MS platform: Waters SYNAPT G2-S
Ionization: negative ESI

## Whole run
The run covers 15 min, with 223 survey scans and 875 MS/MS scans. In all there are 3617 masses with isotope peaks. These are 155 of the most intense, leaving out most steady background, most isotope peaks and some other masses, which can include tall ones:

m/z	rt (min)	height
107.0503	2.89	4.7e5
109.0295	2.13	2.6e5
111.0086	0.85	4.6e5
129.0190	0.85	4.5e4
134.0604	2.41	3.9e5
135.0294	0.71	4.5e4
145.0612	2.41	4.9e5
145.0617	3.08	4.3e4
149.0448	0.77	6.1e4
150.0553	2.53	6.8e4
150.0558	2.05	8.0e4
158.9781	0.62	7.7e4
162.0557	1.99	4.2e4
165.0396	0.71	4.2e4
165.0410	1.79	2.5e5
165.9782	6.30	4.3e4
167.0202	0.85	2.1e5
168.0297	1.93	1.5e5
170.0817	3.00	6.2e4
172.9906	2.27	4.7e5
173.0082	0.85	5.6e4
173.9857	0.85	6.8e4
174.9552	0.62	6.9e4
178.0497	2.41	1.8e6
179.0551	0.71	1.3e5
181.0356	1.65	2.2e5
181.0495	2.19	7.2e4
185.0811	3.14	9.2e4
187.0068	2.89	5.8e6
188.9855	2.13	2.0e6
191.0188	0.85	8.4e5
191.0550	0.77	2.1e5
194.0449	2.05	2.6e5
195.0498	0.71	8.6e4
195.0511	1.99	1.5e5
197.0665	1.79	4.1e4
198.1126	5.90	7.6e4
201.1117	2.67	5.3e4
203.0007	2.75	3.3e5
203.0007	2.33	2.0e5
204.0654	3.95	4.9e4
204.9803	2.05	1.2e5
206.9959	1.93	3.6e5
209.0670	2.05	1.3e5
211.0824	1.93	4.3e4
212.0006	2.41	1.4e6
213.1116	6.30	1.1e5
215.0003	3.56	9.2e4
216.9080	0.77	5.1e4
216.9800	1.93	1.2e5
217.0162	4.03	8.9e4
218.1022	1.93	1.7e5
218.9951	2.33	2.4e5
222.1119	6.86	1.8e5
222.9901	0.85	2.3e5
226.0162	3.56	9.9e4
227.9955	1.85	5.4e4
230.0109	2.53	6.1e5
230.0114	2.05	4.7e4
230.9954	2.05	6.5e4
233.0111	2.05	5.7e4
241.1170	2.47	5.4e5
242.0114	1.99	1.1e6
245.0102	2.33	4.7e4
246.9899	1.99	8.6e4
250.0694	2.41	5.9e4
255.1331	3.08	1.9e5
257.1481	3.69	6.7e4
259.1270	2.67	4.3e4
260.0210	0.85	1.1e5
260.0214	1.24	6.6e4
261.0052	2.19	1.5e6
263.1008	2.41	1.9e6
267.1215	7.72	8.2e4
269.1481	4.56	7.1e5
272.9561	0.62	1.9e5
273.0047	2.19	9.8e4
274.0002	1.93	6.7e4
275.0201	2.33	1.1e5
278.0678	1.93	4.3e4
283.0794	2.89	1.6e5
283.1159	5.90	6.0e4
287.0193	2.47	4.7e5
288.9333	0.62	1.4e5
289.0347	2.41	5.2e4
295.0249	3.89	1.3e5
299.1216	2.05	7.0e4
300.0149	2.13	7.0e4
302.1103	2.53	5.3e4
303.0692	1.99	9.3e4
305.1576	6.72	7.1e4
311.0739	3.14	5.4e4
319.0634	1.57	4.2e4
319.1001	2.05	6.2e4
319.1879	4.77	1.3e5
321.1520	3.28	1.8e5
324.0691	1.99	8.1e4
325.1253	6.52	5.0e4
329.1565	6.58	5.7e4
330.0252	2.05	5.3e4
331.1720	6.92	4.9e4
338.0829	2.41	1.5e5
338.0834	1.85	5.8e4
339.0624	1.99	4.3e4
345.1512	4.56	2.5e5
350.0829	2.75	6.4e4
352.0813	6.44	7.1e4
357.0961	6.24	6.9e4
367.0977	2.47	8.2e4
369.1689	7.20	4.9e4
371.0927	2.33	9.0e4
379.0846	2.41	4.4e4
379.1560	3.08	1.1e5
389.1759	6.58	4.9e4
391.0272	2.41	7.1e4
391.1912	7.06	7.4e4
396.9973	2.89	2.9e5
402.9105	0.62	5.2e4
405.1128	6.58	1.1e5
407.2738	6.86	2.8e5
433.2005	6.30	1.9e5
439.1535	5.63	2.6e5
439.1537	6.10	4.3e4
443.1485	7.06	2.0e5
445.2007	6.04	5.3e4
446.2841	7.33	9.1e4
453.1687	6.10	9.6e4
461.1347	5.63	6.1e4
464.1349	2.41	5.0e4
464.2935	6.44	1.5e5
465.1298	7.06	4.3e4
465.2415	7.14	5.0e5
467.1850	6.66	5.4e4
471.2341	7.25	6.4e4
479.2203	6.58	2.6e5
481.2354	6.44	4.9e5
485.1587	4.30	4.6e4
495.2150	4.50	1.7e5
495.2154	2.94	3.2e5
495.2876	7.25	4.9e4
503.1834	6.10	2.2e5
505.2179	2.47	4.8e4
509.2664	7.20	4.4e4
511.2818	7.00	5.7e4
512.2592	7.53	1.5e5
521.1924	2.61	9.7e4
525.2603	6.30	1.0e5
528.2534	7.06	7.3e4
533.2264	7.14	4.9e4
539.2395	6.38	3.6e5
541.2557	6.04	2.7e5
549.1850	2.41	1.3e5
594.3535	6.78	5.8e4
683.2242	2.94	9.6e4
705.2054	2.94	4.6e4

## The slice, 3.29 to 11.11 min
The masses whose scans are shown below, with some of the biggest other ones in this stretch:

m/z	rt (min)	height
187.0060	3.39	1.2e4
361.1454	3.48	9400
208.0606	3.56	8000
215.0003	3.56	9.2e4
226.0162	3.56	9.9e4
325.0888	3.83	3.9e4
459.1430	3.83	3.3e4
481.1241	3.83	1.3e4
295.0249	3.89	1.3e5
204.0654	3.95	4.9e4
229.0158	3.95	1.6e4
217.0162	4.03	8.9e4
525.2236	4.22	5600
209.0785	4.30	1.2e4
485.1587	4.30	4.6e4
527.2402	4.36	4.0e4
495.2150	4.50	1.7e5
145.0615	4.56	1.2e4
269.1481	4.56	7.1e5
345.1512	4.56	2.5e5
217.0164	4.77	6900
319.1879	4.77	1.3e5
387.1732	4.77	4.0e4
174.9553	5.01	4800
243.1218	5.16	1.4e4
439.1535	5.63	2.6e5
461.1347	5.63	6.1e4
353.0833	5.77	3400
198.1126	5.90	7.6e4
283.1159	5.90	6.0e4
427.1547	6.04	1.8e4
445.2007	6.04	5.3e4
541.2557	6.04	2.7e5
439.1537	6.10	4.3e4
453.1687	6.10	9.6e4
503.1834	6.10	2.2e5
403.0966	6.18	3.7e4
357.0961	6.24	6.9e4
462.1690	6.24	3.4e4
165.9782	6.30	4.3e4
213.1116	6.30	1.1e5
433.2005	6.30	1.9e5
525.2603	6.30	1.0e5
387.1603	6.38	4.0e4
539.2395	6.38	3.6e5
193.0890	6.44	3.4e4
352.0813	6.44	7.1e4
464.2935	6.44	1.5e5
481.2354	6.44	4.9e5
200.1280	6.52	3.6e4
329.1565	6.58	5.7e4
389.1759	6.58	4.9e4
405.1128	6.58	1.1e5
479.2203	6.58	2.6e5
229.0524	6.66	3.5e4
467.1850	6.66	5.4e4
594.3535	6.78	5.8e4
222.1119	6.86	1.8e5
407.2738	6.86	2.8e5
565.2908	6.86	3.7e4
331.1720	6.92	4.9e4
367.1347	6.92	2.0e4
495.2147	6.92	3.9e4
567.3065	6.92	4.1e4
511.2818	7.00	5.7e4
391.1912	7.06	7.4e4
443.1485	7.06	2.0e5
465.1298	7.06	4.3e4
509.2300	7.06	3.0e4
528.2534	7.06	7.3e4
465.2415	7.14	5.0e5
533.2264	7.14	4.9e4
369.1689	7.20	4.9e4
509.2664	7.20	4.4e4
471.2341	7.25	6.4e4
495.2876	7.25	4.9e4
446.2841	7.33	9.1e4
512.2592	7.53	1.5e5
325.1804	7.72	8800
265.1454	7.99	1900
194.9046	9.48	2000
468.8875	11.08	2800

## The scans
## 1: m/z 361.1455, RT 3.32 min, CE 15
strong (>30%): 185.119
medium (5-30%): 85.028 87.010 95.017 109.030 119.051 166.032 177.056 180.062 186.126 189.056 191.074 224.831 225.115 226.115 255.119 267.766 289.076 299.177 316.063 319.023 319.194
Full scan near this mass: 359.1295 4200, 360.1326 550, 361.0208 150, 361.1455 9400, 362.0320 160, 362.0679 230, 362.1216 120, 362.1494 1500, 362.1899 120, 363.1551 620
Fragments with one fitting formula: 87.010 C3H3O3-.

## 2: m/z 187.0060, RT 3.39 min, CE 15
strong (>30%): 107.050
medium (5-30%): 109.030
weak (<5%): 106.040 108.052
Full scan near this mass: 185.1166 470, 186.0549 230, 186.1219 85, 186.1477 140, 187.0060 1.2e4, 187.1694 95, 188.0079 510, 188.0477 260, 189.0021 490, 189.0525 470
Tentative composition C7H7O4S-.
Annotated peaks: 109.030: C6H5O2- (loss of CH2O2S) | 107.050: C7H7O- (loss of SO3)
Structure candidates for C7H8O4S [M-H]-, most likely first: 36% p-Cresol sulfate, Cc1ccc(OS(=O)(=O)O)cc1 | 64% not listed

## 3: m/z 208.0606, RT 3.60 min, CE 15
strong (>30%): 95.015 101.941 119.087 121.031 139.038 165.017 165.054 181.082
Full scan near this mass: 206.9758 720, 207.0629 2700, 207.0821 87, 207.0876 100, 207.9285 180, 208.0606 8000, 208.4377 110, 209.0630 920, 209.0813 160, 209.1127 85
Tentative composition C10H10NO4-. Some main peaks are unassigned, so the spectrum may be mixed.

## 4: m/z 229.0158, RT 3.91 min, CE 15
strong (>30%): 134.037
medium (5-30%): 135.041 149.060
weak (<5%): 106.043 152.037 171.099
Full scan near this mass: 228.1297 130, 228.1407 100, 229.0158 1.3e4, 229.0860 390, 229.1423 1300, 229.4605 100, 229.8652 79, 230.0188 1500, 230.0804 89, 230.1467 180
Likely formula C9H10O5S ([M-H]-, ion C9H9O5S-).
Annotated peaks: 149.060: C9H9O2- (loss of SO3)
Structure candidates for C9H10O5S [M-H]-, most likely first: 46% 4-vinylguaiacol sulfate, C=Cc1ccc(OS(=O)(=O)O)c(OC)c1 | 54% not listed

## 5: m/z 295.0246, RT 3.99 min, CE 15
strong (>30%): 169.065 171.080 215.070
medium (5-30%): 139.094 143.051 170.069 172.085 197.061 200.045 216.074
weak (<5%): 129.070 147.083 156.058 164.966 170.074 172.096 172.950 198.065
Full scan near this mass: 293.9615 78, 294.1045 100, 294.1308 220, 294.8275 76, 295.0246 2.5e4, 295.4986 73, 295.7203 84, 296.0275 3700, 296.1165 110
Tentative composition C11H12NaO6S-. This ion alone may not settle the call.
Annotated peaks: 215.070: C11H12NaO3- (loss of SO3) | 171.080: C10H12NaO- (loss of CO5S)

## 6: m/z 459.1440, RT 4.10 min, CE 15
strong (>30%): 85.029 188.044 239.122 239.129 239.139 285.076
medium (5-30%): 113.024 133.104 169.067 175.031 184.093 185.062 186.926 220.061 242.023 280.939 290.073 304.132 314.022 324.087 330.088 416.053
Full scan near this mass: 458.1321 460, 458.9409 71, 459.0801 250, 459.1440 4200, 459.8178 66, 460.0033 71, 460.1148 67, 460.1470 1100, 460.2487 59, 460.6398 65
Tentative composition C18H26F3O10-. This ion alone may not settle the call. Some main peaks are unassigned, so the spectrum may be mixed.

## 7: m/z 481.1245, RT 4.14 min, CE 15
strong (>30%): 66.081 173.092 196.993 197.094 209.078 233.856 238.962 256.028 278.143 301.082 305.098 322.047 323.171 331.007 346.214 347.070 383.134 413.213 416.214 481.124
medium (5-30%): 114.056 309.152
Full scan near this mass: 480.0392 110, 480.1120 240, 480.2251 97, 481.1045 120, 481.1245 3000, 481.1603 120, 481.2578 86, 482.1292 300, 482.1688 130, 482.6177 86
Unassigned.

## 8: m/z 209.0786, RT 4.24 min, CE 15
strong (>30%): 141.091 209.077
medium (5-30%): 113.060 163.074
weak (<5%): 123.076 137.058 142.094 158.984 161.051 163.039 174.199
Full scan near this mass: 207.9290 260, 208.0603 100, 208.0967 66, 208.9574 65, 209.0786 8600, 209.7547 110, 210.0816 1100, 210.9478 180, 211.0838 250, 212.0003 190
The ion is C9H14NaO4-. This ion alone may not settle the call.
Annotated peaks: 209.077: C9H14NaO4- (precursor) | 163.074: C8H12NaO2- (loss of CH2O2) | 141.091: C8H13O2- (loss of CHNaO2) | 137.058: C6H10NaO2- (loss of C3H4O2)

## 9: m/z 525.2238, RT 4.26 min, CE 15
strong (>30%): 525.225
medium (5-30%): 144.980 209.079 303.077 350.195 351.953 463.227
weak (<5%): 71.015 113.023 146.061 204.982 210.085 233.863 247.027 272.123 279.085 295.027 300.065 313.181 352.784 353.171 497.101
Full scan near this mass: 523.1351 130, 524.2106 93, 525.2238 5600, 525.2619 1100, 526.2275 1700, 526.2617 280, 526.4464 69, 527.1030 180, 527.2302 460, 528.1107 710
Fragments with one fitting formula: 71.015 C3H3O2-.

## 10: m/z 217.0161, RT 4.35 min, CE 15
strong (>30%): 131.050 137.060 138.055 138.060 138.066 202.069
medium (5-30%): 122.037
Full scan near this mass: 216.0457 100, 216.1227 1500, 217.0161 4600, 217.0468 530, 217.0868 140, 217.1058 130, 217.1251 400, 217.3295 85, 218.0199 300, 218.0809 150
The ion is C8H9O5S-. This scan alone may not settle the call. Some main peaks are unassigned, so the spectrum may be mixed.

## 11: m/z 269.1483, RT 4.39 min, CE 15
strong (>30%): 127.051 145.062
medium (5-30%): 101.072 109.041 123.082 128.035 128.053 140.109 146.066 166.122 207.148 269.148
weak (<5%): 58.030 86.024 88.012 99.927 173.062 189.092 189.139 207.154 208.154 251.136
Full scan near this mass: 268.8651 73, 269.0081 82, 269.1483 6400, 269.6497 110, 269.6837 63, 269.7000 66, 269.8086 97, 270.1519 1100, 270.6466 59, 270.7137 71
Likely formula C13H22N2O4 ([M-H]-, ion C13H21N2O4-).
Annotated peaks: 189.139: C12H17N2- (loss of CH4O4) | 173.062: C11H9O2- | 145.062: C5H9N2O3- (loss of C8H12O) | 140.109: C8H14NO- (loss of C5H7NO3) | 128.035: C5H6NO3- (loss of C8H15NO) | 127.051: C5H7N2O2- (loss of C8H14O2) | 123.082: C8H11O- (loss of C5H10N2O3) | 109.041: C5H5N2O- (loss of C8H16O3) | 101.072: C4H9N2O- (loss of C9H12O3)

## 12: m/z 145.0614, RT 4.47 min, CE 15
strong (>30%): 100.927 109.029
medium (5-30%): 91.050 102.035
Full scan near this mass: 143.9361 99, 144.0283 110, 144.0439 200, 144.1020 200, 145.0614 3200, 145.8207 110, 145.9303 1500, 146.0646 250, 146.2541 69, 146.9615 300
Appears at about the same time as scan 11, whose fragments include this mass, so it may be a piece formed before the scan. Going by this scan only: Tentative composition C5H9N2O3-. Some main peaks are unassigned, so the spectrum may be mixed.

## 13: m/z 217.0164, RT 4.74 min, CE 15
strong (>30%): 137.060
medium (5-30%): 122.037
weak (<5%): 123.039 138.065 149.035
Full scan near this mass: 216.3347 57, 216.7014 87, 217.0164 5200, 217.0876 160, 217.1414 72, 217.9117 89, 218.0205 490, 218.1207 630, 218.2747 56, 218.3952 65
Likely formula C8H10O5S ([M-H]-, ion C8H9O5S-). Likely class: Organic sulfuric acids and derivatives.
Annotated peaks: 137.060: C8H9O2- (loss of SO3)
Structure candidates for C8H10O5S [M-H]-, most likely first: 18% (5-ethyl-2-hydroxyphenyl)oxidanesulfonic acid, CCc1ccc(O)c(OS(=O)(=O)O)c1 | 6% 2-methoxy-4-methylphenol sulfate, COc1cc(C)ccc1OS(=O)(=O)O | 4% (4-ethyl-2-hydroxyphenyl) hydrogen sulfate, CCc1ccc(OS(=O)(=O)O)c(O)c1 (in silico) | 72% not listed

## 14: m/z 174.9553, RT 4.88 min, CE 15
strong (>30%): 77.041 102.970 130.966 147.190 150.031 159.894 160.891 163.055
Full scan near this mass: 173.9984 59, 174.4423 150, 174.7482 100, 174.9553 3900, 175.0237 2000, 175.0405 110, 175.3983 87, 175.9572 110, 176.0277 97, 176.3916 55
Likely inorganic or metal-containing ion. This scan alone may not settle the call.

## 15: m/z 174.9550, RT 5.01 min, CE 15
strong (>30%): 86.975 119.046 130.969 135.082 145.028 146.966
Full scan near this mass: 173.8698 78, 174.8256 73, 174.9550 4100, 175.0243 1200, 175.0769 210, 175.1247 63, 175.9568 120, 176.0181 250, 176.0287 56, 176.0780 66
Likely inorganic or metal-containing ion. This scan alone may not settle the call.

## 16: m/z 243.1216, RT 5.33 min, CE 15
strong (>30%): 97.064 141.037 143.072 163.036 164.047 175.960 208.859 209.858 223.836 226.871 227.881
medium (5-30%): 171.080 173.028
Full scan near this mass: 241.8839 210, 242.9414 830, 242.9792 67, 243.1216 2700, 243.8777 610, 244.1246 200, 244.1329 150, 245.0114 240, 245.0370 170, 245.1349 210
Tentative composition C12H19O5-. This scan alone may not settle the call. Some main peaks are unassigned, so the spectrum may be mixed.

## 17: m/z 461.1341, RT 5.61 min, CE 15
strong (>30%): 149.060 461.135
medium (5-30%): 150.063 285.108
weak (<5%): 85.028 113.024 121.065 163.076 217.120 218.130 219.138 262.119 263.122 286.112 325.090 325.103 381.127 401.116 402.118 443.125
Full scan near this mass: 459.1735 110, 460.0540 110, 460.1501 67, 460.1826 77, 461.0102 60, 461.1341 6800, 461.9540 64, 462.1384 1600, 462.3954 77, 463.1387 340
Formula only (level 4): ion C18H18FN8O6-; adduct uncertain.
Annotated peaks: 461.135: C18H18FN8O6- (precursor) | 443.125: C18H16FN8O5- (loss of H2O) | 262.119: C13H16N3O3- (loss of C5H2FN5O3) | 113.024: C5H5O3-

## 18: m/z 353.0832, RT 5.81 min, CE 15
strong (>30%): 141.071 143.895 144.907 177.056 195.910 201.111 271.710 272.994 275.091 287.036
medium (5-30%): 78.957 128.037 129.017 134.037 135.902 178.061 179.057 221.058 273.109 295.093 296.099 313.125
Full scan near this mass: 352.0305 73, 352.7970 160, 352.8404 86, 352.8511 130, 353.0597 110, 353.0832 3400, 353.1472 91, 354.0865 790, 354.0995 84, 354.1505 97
Fragments with one fitting formula: 141.071 C11H9-.

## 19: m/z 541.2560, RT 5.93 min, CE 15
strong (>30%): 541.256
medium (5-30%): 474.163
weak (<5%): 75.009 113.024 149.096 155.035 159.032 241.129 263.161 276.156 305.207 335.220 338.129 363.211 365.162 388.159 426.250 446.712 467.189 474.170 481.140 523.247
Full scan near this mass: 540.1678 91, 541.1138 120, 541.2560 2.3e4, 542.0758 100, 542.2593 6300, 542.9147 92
Precursor loses H2O to 523.247. Fragments with one fitting formula: 75.009 C2H3O3-.

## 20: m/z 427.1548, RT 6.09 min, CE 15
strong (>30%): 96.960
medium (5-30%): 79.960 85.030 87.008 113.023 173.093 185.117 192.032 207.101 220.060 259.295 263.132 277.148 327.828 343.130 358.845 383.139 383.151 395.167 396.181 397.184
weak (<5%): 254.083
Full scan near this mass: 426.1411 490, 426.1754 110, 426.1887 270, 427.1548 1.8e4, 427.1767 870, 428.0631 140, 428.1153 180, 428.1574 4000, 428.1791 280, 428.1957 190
Fragments with one fitting formula: 87.008 C3H3O3-, 85.030 C4H5O2-.

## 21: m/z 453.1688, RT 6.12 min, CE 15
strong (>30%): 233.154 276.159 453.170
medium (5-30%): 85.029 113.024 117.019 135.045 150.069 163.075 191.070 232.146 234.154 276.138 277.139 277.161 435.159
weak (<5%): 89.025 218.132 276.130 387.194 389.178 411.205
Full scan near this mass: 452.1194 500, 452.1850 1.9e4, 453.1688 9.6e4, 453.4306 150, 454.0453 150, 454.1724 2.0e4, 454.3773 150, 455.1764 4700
Precursor loses C6H8O6 to 277.139. Fragments with one fitting formula: 113.024 C5H5O3-, 89.025 C3H5O3-. Ranked ion formulas (unconfirmed): C21H29N2O7S- 0.15.

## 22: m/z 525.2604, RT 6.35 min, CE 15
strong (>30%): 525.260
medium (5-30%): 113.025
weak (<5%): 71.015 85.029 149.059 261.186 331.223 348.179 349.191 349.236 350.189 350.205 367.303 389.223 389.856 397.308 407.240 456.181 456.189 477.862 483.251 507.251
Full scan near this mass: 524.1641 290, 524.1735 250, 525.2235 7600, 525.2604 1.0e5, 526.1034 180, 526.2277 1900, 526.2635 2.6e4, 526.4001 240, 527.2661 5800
Precursor loses H2O to 507.251, C2H2O to 483.251. Fragments with one fitting formula: 113.025 C5H5O3-, 71.015 C3H3O2-.

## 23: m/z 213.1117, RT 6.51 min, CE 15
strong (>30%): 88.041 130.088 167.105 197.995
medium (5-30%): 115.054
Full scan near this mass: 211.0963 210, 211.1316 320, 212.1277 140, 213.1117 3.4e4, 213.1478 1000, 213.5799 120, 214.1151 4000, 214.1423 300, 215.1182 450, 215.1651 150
Tentative composition C11H17O4-. This scan alone may not settle the call. Some main peaks are unassigned, so the spectrum may be mixed.

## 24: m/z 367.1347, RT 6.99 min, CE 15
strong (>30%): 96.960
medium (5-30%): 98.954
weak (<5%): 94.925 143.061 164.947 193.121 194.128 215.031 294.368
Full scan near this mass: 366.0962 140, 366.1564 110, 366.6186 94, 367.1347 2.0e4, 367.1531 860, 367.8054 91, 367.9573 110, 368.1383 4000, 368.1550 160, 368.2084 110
Tentative composition C16H24NaO8-. This ion alone may not settle the call.

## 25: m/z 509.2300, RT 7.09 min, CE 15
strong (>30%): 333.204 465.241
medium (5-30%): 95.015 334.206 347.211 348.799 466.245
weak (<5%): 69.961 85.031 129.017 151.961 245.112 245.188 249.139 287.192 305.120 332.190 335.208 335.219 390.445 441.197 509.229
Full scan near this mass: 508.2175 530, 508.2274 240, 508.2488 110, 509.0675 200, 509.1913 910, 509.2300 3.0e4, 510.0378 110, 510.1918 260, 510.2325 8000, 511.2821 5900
Precursor loses CO2 to 465.241. Fragments with one fitting formula: 95.015 C5H3O2-.

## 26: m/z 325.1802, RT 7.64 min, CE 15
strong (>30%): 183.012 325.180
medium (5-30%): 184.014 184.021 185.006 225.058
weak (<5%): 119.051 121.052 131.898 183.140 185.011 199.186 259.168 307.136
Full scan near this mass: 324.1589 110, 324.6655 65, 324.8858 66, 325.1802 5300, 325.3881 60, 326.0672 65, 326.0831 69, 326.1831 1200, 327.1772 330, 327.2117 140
Probably not a sample metabolite as such: iron adduct ion, FeC12H33N2O4-.

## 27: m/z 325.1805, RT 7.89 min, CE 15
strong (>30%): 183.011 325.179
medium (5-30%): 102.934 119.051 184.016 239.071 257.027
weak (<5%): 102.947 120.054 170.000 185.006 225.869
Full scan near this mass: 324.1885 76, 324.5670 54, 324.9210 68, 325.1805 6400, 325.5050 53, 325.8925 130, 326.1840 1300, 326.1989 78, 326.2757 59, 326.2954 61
Probably not a sample metabolite as such: iron adduct ion, FeC12H33N2O4-.

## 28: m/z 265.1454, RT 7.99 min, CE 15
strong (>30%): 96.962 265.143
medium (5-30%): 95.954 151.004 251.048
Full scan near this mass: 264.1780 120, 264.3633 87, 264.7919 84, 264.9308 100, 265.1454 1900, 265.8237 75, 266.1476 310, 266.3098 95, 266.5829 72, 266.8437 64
Tentative composition C12H25O4S-. This scan alone may not settle the call.

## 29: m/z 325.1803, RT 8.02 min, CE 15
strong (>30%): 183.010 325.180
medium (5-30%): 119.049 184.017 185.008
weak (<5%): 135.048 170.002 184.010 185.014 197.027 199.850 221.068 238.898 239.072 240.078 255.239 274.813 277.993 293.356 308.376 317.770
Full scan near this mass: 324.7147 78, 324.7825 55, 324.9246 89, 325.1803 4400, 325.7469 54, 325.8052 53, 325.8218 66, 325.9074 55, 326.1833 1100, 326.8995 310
Probably not a sample metabolite as such: iron adduct ion, FeC12H33N2O4-.

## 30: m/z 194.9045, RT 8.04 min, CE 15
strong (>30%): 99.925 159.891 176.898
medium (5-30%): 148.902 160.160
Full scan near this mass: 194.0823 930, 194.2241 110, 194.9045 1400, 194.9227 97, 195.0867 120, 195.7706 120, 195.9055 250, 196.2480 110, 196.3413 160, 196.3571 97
Likely inorganic or metal-containing ion. This scan alone may not settle the call. The spectrum may be mixed.

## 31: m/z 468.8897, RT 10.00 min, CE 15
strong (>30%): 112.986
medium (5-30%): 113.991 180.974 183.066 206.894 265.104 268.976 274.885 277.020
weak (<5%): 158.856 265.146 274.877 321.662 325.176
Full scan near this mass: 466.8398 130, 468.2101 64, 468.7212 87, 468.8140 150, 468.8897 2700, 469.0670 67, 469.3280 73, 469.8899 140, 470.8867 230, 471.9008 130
Likely inorganic or metal-containing ion.

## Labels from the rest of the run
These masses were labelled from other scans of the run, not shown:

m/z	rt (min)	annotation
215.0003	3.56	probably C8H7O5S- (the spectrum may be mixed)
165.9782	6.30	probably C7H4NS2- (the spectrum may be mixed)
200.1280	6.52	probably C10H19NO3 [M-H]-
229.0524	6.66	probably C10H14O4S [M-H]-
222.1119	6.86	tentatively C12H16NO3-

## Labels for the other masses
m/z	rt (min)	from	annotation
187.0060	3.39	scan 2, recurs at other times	tentatively C7H7O4S- (perhaps background, or a peak's tail)
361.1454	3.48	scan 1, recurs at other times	unlabelled (perhaps background, or a peak's tail)
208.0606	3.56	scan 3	tentatively C10H10NO4- (the spectrum may be mixed)
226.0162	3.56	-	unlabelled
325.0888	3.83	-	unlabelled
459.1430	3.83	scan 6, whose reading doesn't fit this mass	unlabelled
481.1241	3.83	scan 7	unlabelled
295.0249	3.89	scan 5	tentatively C11H12NaO6S-
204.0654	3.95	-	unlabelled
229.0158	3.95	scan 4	probably C9H10O5S [M-H]-
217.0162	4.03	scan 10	probably C8H9O5S- (the spectrum may be mixed)
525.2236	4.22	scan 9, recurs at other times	unlabelled (perhaps background, or a peak's tail)
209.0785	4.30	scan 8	probably C9H14NaO4-
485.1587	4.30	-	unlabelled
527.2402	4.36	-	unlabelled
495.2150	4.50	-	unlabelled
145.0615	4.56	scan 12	tentatively C5H9N2O3- (the spectrum may be mixed)
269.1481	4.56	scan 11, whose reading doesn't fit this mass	unlabelled
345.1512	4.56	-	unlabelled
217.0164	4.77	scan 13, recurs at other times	probably C8H10O5S [M-H]- (perhaps background, or a peak's tail)
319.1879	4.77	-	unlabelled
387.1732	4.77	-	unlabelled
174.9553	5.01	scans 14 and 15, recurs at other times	probably an inorganic or metal-containing ion (perhaps background, or a peak's tail)
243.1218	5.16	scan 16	tentatively C12H19O5- (the spectrum may be mixed)
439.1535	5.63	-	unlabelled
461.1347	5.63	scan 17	C18H18FN8O6-
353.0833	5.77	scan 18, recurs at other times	unlabelled (perhaps background, or a peak's tail)
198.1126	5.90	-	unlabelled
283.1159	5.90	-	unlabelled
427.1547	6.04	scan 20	unlabelled
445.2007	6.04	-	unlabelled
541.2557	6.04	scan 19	unlabelled
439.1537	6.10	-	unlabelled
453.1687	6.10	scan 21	unlabelled
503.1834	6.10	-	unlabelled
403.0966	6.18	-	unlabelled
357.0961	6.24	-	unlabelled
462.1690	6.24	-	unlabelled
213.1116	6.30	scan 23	tentatively C11H17O4- (the spectrum may be mixed)
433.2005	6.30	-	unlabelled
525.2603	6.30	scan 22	unlabelled
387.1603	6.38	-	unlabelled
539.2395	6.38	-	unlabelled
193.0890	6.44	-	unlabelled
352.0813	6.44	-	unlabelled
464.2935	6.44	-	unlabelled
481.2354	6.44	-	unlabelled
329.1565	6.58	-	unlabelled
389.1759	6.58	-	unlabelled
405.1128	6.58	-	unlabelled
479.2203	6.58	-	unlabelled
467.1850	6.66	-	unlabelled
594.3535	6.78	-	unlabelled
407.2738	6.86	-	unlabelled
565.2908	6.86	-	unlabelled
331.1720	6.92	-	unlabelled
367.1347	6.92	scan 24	tentatively C16H24NaO8-
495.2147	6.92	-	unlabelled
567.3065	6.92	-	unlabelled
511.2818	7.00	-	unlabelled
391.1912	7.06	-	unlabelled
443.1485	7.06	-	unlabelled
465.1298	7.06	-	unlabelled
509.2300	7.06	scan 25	unlabelled
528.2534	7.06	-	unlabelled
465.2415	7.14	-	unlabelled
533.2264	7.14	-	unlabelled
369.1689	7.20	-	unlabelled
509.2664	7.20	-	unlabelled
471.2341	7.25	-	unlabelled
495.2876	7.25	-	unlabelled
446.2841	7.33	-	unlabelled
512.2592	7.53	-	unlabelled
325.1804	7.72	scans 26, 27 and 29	probably an iron adduct ion
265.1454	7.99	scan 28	tentatively C12H25O4S-
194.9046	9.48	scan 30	probably an inorganic or metal-containing ion
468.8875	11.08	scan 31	probably an inorganic or metal-containing ion